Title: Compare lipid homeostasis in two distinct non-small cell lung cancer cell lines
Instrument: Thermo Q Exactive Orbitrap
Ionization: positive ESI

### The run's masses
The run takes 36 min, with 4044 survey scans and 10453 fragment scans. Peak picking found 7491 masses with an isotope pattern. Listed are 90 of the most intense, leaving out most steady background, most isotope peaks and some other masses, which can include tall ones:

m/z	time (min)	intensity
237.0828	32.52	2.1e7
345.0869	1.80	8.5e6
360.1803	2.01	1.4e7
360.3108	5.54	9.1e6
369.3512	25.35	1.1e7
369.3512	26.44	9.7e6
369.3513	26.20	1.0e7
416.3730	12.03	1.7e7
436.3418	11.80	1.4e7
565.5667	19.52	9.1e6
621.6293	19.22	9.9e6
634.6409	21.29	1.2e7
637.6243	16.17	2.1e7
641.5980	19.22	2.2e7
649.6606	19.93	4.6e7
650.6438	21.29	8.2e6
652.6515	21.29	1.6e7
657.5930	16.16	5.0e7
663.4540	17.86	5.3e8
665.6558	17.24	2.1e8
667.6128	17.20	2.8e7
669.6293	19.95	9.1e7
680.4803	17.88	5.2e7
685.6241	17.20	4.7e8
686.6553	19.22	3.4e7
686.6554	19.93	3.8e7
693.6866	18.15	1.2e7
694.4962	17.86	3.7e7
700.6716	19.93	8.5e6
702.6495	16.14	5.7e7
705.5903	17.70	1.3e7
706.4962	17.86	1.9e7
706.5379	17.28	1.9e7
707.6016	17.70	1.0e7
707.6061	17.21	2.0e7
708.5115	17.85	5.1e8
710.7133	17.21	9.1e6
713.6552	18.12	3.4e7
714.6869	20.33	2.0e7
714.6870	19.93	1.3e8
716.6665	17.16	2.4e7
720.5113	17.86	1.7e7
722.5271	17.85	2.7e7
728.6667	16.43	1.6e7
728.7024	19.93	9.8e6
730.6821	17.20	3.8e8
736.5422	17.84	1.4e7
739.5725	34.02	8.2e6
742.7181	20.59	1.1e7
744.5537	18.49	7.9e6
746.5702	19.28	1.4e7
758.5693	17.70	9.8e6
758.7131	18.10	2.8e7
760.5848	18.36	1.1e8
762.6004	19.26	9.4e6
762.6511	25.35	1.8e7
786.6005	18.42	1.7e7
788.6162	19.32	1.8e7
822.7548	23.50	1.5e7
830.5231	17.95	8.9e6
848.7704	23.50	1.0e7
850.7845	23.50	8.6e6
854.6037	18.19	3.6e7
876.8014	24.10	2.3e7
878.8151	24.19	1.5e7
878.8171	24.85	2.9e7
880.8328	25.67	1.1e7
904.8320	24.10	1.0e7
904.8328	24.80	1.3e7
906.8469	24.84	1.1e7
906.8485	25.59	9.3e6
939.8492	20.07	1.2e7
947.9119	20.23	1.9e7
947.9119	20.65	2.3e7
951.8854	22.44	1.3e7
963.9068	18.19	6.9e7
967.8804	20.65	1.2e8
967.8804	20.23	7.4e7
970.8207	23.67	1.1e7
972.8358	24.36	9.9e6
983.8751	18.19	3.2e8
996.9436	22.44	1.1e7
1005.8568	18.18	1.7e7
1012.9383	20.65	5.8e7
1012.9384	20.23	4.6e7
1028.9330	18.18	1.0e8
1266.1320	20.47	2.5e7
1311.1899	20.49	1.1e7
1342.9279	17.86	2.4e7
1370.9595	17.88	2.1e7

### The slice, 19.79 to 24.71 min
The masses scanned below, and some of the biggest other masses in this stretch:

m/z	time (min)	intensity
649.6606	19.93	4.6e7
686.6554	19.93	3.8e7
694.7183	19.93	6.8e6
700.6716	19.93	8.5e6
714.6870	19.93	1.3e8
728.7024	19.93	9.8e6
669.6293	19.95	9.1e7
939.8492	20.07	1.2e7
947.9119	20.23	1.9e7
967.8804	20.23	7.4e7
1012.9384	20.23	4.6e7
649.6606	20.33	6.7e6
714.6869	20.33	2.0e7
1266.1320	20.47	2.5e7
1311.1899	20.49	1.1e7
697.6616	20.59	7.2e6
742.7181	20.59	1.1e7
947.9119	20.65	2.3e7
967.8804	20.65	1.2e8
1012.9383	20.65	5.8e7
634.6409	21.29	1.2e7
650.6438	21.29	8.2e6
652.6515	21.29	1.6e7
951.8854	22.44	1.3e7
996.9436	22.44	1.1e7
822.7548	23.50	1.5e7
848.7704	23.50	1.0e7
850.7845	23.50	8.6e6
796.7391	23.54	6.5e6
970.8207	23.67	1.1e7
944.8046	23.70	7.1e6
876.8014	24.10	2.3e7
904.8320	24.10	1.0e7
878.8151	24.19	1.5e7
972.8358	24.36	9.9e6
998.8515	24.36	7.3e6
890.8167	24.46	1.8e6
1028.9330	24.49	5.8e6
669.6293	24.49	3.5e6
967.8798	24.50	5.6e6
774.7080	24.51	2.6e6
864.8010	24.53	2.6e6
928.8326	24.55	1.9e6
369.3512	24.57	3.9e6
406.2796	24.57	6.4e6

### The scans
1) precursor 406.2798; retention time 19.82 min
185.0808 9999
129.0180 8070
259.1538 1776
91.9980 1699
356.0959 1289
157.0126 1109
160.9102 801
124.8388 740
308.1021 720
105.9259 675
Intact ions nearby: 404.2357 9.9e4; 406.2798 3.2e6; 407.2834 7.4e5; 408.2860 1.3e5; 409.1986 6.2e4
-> Ion C20H40NO7+, likely [M+NH4]+ of C20H36O7; structure open. (p = 0.97). Class: Carboxylic acids and derivatives.
Structure candidates for C20H36O7 [M+NH4]+, most likely first:
CCCCCCOC(=O)C(O)(CC(=O)OCCCC)CC(=O)OCCCC, p=28%
CCCCCCOC(=O)CC(O)(CC(=O)OCCCC)C(=O)OCCCC (in silico), p=15%
tributyl 2-ethoxypropane-1,2,3-tricarboxylate, CCCCOC(=O)CC(CC(=O)OCCCC)(OCC)C(=O)OCCCC, p=4%
something else, p=53%
Peaks:
259.1538 = C13H23O5+ (C7H17NO2 lost)
185.0808 = C9H13O4+
157.0126 = C6H5O5+
129.0180 = C5H5O4+

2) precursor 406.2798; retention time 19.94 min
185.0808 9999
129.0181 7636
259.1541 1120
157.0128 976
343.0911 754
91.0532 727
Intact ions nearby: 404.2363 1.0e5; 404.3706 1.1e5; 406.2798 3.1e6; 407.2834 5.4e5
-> Ion C20H40NO7+, likely [M+NH4]+ of C20H36O7; structure open. (p = 0.99). Class: Carboxylic acids and derivatives.
Structure candidates for C20H36O7 [M+NH4]+, most likely first:
CCCCCCOC(=O)C(O)(CC(=O)OCCCC)CC(=O)OCCCC, p=28%
CCCCCCOC(=O)CC(O)(CC(=O)OCCCC)C(=O)OCCCC (in silico), p=15%
tributyl 2-ethoxypropane-1,2,3-tricarboxylate, CCCCOC(=O)CC(CC(=O)OCCCC)(OCC)C(=O)OCCCC, p=4%
something else, p=53%
Peaks:
259.1541 = C13H23O5+ (C7H17NO2 lost)
185.0808 = C9H13O4+
157.0128 = C6H5O5+
129.0181 = C5H5O4+
91.0532 = C7H7+

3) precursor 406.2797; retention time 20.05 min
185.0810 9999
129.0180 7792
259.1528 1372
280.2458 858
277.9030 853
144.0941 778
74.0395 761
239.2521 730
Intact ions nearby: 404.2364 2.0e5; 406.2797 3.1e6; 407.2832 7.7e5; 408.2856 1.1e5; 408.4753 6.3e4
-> Ion C20H40NO7+, likely [M+NH4]+ of C20H36O7; structure open. (p = 0.97). Class: Carboxylic acids and derivatives.
Structure candidates for C20H36O7 [M+NH4]+, most likely first:
CCCCCCOC(=O)C(O)(CC(=O)OCCCC)CC(=O)OCCCC, p=28%
CCCCCCOC(=O)CC(O)(CC(=O)OCCCC)C(=O)OCCCC (in silico), p=15%
tributyl 2-ethoxypropane-1,2,3-tricarboxylate, CCCCOC(=O)CC(CC(=O)OCCCC)(OCC)C(=O)OCCCC, p=4%
something else, p=53%
Peaks:
259.1528 = C13H23O5+ (C7H17NO2 lost)
185.0810 = C9H13O4+
129.0180 = C5H5O4+

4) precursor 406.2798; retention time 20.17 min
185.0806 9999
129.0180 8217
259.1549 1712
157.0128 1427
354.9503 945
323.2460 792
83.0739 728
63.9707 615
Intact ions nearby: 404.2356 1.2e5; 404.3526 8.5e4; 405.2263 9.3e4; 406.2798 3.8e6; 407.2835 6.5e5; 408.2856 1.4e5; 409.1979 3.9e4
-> Ion C20H40NO7+, likely [M+NH4]+ of C20H36O7; structure open. (p = 0.98).
Structure candidates for C20H36O7 [M+NH4]+, most likely first:
CCCCCCOC(=O)C(O)(CC(=O)OCCCC)CC(=O)OCCCC, p=28%
CCCCCCOC(=O)CC(O)(CC(=O)OCCCC)C(=O)OCCCC (in silico), p=15%
tributyl 2-ethoxypropane-1,2,3-tricarboxylate, CCCCOC(=O)CC(CC(=O)OCCCC)(OCC)C(=O)OCCCC, p=4%
something else, p=53%
Peaks:
185.0806 = C9H13O4+
157.0128 = C6H5O5+
129.0180 = C5H5O4+

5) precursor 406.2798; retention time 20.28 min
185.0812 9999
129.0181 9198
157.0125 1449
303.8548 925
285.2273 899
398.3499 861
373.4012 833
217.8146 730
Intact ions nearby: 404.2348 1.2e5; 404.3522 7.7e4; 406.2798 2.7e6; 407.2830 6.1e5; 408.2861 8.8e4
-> Ion C20H40NO7+, likely [M+NH4]+ of C20H36O7; structure open. (p = 0.96). Class: Carboxylic acids and derivatives.
Structure candidates for C20H36O7 [M+NH4]+, most likely first:
CCCCCCOC(=O)C(O)(CC(=O)OCCCC)CC(=O)OCCCC, p=28%
CCCCCCOC(=O)CC(O)(CC(=O)OCCCC)C(=O)OCCCC (in silico), p=15%
tributyl 2-ethoxypropane-1,2,3-tricarboxylate, CCCCOC(=O)CC(CC(=O)OCCCC)(OCC)C(=O)OCCCC, p=4%
something else, p=53%
Peaks:
185.0812 = C9H13O4+
157.0125 = C6H5O5+
129.0181 = C5H5O4+

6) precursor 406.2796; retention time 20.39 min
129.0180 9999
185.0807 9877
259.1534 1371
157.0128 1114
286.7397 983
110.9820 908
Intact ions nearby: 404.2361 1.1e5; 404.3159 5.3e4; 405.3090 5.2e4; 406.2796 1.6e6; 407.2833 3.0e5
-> Ion C20H40NO7+, likely [M+NH4]+ of C20H36O7; structure open. (p = 0.99).
Structure candidates for C20H36O7 [M+NH4]+, most likely first:
CCCCCCOC(=O)C(O)(CC(=O)OCCCC)CC(=O)OCCCC, p=28%
CCCCCCOC(=O)CC(O)(CC(=O)OCCCC)C(=O)OCCCC (in silico), p=15%
tributyl 2-ethoxypropane-1,2,3-tricarboxylate, CCCCOC(=O)CC(CC(=O)OCCCC)(OCC)C(=O)OCCCC, p=4%
something else, p=53%
Peaks:
259.1534 = C13H23O5+ (C7H17NO2 lost)
185.0807 = C9H13O4+
157.0128 = C6H5O5+
129.0180 = C5H5O4+

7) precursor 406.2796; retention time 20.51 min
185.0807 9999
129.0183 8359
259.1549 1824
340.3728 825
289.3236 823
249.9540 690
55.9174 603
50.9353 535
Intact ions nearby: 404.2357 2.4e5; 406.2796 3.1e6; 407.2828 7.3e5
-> Ion C20H40NO7+, likely [M+NH4]+ of C20H36O7; structure open. (p = 0.97). Class: Carboxylic acids and derivatives.
Structure candidates for C20H36O7 [M+NH4]+, most likely first:
CCCCCCOC(=O)C(O)(CC(=O)OCCCC)CC(=O)OCCCC, p=28%
CCCCCCOC(=O)CC(O)(CC(=O)OCCCC)C(=O)OCCCC (in silico), p=15%
tributyl 2-ethoxypropane-1,2,3-tricarboxylate, CCCCOC(=O)CC(CC(=O)OCCCC)(OCC)C(=O)OCCCC, p=4%
something else, p=53%
Peaks:
185.0807 = C9H13O4+
129.0183 = C5H5O4+

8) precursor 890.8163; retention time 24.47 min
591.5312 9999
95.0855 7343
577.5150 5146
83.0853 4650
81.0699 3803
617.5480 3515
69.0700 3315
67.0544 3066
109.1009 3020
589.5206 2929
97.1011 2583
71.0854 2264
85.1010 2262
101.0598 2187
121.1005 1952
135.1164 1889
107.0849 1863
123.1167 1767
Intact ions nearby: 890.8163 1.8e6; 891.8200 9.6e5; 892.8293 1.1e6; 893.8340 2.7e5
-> triacylglycerol; TG 53:2; C56H104O6; [M+NH4]+.
Peaks:
617.5480 = C40H73O4+
589.5206 = C38H69O4+
135.1164 = C10H15+
123.1167 = C9H15+
121.1005 = C9H13+
109.1009 = C8H13+
107.0849 = C8H11+
101.0598 = C5H9O2+
97.1011 = C7H13+
95.0855 = C7H11+
85.1010 = C6H13+
83.0853 = C6H11+
81.0699 = C6H9+
71.0854 = C5H11+
69.0700 = C5H9+
67.0544 = C5H7+

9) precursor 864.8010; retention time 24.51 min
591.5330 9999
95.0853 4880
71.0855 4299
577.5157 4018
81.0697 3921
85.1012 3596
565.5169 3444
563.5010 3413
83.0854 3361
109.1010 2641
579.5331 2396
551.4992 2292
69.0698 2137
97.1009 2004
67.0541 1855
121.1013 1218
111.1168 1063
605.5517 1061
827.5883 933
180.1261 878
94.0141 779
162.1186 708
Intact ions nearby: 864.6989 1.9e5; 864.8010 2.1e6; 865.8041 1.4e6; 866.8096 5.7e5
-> Lipid: TG 51:1 (C54H102O6, [M+NH4]+). Only the total of carbons and double bonds is known.
Peaks:
605.5517 = C39H73O4+
591.5330 = C38H71O4+
579.5331 = C37H71O4+
565.5169 = C36H69O4+
563.5010 = C36H67O4+
121.1013 = C9H13+
111.1168 = C8H15+
109.1010 = C8H13+
97.1009 = C7H13+
95.0853 = C7H11+
94.0141 = CH4NO4+
85.1012 = C6H13+
83.0854 = C6H11+
81.0697 = C6H9+
71.0855 = C5H11+
69.0698 = C5H9+
67.0541 = C5H7+

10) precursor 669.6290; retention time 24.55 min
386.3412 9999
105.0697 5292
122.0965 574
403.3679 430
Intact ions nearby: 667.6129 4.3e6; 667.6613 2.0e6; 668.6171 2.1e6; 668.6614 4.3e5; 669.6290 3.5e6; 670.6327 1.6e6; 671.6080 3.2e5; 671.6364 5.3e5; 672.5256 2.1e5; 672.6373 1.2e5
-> Ion formula probably C44H81N2O2+. (p = 0.87).
Peaks:
403.3679 = C26H47N2O+
386.3412 = C26H44NO+
122.0965 = C8H12N+
105.0697 = C8H9+

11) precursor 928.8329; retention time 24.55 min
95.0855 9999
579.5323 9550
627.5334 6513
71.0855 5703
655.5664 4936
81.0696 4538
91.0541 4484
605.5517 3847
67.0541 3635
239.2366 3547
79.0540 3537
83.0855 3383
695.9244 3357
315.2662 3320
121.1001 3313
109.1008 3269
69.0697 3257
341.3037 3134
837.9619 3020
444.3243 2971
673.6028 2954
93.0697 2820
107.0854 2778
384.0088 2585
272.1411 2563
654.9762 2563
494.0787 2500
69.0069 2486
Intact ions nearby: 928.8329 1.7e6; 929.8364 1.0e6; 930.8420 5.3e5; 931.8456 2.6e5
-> The ion is C59H110NO6+. (p = 0.97). Class: Glycerolipids.
Peaks:
655.5664 = C43H75O4+
627.5334 = C41H71O4+
605.5517 = C39H73O4+
579.5323 = C37H71O4+
444.3243 = C31H42NO+
341.3037 = C21H41O3+
272.1411 = C17H20O3+•
239.2366 = C16H31O+
121.1001 = C9H13+
109.1008 = C8H13+
107.0854 = C8H11+
95.0855 = C7H11+
93.0697 = C7H9+
91.0541 = C7H7+
83.0855 = C6H11+
81.0696 = C6H9+
79.0540 = C6H7+
71.0855 = C5H11+
69.0697 = C5H9+
67.0541 = C5H7+

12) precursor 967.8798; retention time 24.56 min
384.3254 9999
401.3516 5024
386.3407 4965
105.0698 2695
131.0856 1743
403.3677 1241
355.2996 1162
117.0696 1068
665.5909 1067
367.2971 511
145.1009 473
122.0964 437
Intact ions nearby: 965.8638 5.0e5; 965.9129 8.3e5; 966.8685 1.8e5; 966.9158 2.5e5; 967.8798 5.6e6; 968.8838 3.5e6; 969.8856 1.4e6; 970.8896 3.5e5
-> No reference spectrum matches. Formula: undetermined. Low-mass fragments fit 131.0856 C10H11+, 117.0696 C9H9+, 105.0698 C8H9+.

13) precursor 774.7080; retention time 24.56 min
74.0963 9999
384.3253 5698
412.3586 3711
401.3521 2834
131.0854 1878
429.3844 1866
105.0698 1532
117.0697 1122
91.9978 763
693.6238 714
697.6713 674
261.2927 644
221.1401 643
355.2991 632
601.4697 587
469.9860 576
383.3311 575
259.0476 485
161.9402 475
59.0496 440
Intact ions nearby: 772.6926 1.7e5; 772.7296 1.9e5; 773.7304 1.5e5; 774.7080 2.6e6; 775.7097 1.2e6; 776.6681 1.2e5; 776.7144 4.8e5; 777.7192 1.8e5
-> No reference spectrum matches. Formula: undetermined. Low-mass fragments fit 131.0854 C10H11+, 117.0697 C9H9+, 105.0698 C8H9+, 74.0963 C4H12N+.

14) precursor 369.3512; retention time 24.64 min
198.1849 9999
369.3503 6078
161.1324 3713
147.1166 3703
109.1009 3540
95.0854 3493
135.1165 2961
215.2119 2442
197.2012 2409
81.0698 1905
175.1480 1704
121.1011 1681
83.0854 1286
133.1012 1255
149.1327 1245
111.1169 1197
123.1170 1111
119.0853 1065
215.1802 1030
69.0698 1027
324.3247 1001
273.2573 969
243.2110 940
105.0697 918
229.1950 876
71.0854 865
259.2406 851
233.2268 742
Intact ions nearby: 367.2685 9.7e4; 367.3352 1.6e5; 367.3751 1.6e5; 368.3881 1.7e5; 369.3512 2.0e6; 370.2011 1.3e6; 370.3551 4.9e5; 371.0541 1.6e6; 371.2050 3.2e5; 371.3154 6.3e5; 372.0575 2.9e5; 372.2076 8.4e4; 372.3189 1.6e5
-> The ion is C27H45+. (p = 1.00). Class: Steroids and steroid derivatives.
Structure candidates, most likely first:
Cholesterol, CC(C)CCCC(C)C1CCC2C3CC=C4CC(O)CCC4(C)C3CCC12C as [M+H-H2O]+, p=29%
5-beta-cholestan-3-beta,6-beta-diol, CC(C)CCCC(C)C1CCC2C3CC(O)C4CC(O)CCC4(C)C3CCC12C as [M+H-2H2O]+, p=10%
CC(C)CCCC(C)C1CCC2C3CCC4CC(O)CC(O)C4(C)C3CCC12C as [M+H-2H2O]+, p=5%
5beta-cholestane-3alpha,7alpha-diol, CC(C)CCCC(C)C1CCC2C3C(O)CC4CC(O)CCC4(C)C3CCC12C as [M+H-2H2O]+, p=4%
5alpha-Hydroxycholesterol, CC(C)CCCC(C)C1CCC2C3CCC4(O)CC(O)CCC4(C)C3CCC12C as [M+H-2H2O]+, p=3%
something else, p=49%
Peaks:
369.3503 = C27H45+ (precursor)
273.2573 = C20H33+ (C7H12 lost)
243.2110 = C18H27+ (C9H18 lost)
233.2268 = C17H29+ (C10H16 lost)
229.1950 = C17H25+ (C10H20 lost)
175.1480 = C13H19+ (C14H26 lost)
161.1324 = C12H17+
149.1327 = C11H17+
147.1166 = C11H15+
135.1165 = C10H15+
133.1012 = C10H13+
123.1170 = C9H15+
121.1011 = C9H13+
119.0853 = C9H11+
111.1169 = C8H15+
109.1009 = C8H13+
105.0697 = C8H9+
95.0854 = C7H11+
83.0854 = C6H11+
81.0698 = C6H9+
71.0854 = C5H11+
69.0698 = C5H9+

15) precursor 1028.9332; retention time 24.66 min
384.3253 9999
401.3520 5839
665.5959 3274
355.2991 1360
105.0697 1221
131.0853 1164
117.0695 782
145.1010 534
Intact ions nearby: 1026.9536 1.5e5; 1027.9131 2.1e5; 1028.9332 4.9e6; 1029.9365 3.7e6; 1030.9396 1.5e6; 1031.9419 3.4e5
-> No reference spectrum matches. Formula: undetermined. Low-mass fragments fit 145.1010 C11H13+, 131.0853 C10H11+, 117.0695 C9H9+, 105.0697 C8H9+.

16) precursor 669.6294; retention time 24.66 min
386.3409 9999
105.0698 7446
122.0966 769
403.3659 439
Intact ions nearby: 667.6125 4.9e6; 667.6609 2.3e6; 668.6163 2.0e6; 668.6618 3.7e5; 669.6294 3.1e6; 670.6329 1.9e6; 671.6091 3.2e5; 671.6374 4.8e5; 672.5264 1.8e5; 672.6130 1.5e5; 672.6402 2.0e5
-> Tentatively CCCCCCCCCCCCCCCCCC(=O)NCc1cccc(CNC(=O)CCCCCCCCCCCCCCCCC)c1 or a related isomer (C44H80N2O2, [M+H]+). (p = 0.62).
Peaks:
386.3409 = C26H44NO+
122.0966 = C8H12N+
105.0698 = C8H9+

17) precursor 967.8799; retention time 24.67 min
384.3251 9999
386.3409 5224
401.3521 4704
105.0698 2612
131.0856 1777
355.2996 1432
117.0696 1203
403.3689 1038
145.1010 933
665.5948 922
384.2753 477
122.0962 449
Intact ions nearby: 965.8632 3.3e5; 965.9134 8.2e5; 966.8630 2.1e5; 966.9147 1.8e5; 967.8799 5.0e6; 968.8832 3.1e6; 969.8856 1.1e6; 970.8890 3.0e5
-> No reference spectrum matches. Formula: undetermined. Low-mass fragments fit 145.1010 C11H13+, 131.0856 C10H11+, 117.0696 C9H9+, 105.0698 C8H9+.

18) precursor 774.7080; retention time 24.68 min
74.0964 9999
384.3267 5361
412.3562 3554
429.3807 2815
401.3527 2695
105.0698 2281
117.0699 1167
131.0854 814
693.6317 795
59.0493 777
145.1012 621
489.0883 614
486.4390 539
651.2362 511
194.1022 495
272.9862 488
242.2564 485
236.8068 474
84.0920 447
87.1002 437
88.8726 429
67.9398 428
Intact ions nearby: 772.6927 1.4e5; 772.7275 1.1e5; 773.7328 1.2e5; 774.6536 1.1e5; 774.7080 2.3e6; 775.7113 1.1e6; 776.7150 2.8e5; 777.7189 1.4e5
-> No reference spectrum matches. Formula: undetermined. Low-mass fragments fit 145.1012 C11H13+, 131.0854 C10H11+, 117.0699 C9H9+, 105.0698 C8H9+, 74.0964 C4H12N+, 59.0493 C3H7O+.

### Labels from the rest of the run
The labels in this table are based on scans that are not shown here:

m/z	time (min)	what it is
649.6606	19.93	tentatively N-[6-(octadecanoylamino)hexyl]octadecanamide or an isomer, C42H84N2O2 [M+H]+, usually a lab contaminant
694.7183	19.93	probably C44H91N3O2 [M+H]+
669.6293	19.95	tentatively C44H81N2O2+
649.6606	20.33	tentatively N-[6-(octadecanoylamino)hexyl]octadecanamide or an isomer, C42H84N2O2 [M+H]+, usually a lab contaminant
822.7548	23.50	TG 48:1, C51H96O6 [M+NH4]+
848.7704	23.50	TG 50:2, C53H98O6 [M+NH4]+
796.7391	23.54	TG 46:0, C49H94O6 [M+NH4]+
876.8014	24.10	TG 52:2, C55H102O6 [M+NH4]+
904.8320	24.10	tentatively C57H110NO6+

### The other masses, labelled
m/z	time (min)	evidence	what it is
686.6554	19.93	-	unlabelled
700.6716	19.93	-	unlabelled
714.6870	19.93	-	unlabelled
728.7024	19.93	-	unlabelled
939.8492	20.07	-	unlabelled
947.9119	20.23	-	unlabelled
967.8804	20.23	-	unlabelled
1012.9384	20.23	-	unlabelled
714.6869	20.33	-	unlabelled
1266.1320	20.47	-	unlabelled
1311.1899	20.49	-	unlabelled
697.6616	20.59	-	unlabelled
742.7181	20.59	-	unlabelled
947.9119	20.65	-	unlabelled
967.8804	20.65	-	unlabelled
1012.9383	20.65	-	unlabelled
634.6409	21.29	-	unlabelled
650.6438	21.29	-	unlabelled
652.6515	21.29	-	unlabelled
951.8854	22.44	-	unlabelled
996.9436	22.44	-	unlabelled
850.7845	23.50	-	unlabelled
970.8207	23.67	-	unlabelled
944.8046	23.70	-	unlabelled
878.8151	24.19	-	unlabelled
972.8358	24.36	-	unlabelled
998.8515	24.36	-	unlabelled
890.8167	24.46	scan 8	TG 53:2, C56H104O6 [M+NH4]+
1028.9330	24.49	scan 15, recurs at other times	unlabelled (perhaps background, or a peak's tail)
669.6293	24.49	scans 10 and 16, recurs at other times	tentatively CCCCCCCCCCCCCCCCCC(=O)NCc1cccc(CNC(=O)CCCCCCCCCCCCCCCCC)c1 or an isomer, C44H80N2O2 [M+H]+, usually a lab contaminant (perhaps background, or a peak's tail)
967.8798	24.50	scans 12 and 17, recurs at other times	unlabelled (perhaps background, or a peak's tail)
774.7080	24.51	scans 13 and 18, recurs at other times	unlabelled (perhaps background, or a peak's tail)
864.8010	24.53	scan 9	TG 51:1, C54H102O6 [M+NH4]+
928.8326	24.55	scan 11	C59H110NO6+
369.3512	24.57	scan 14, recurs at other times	C27H45+ (perhaps background, or a peak's tail)
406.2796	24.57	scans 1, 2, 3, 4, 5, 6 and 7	probably C20H36O7 [M+NH4]+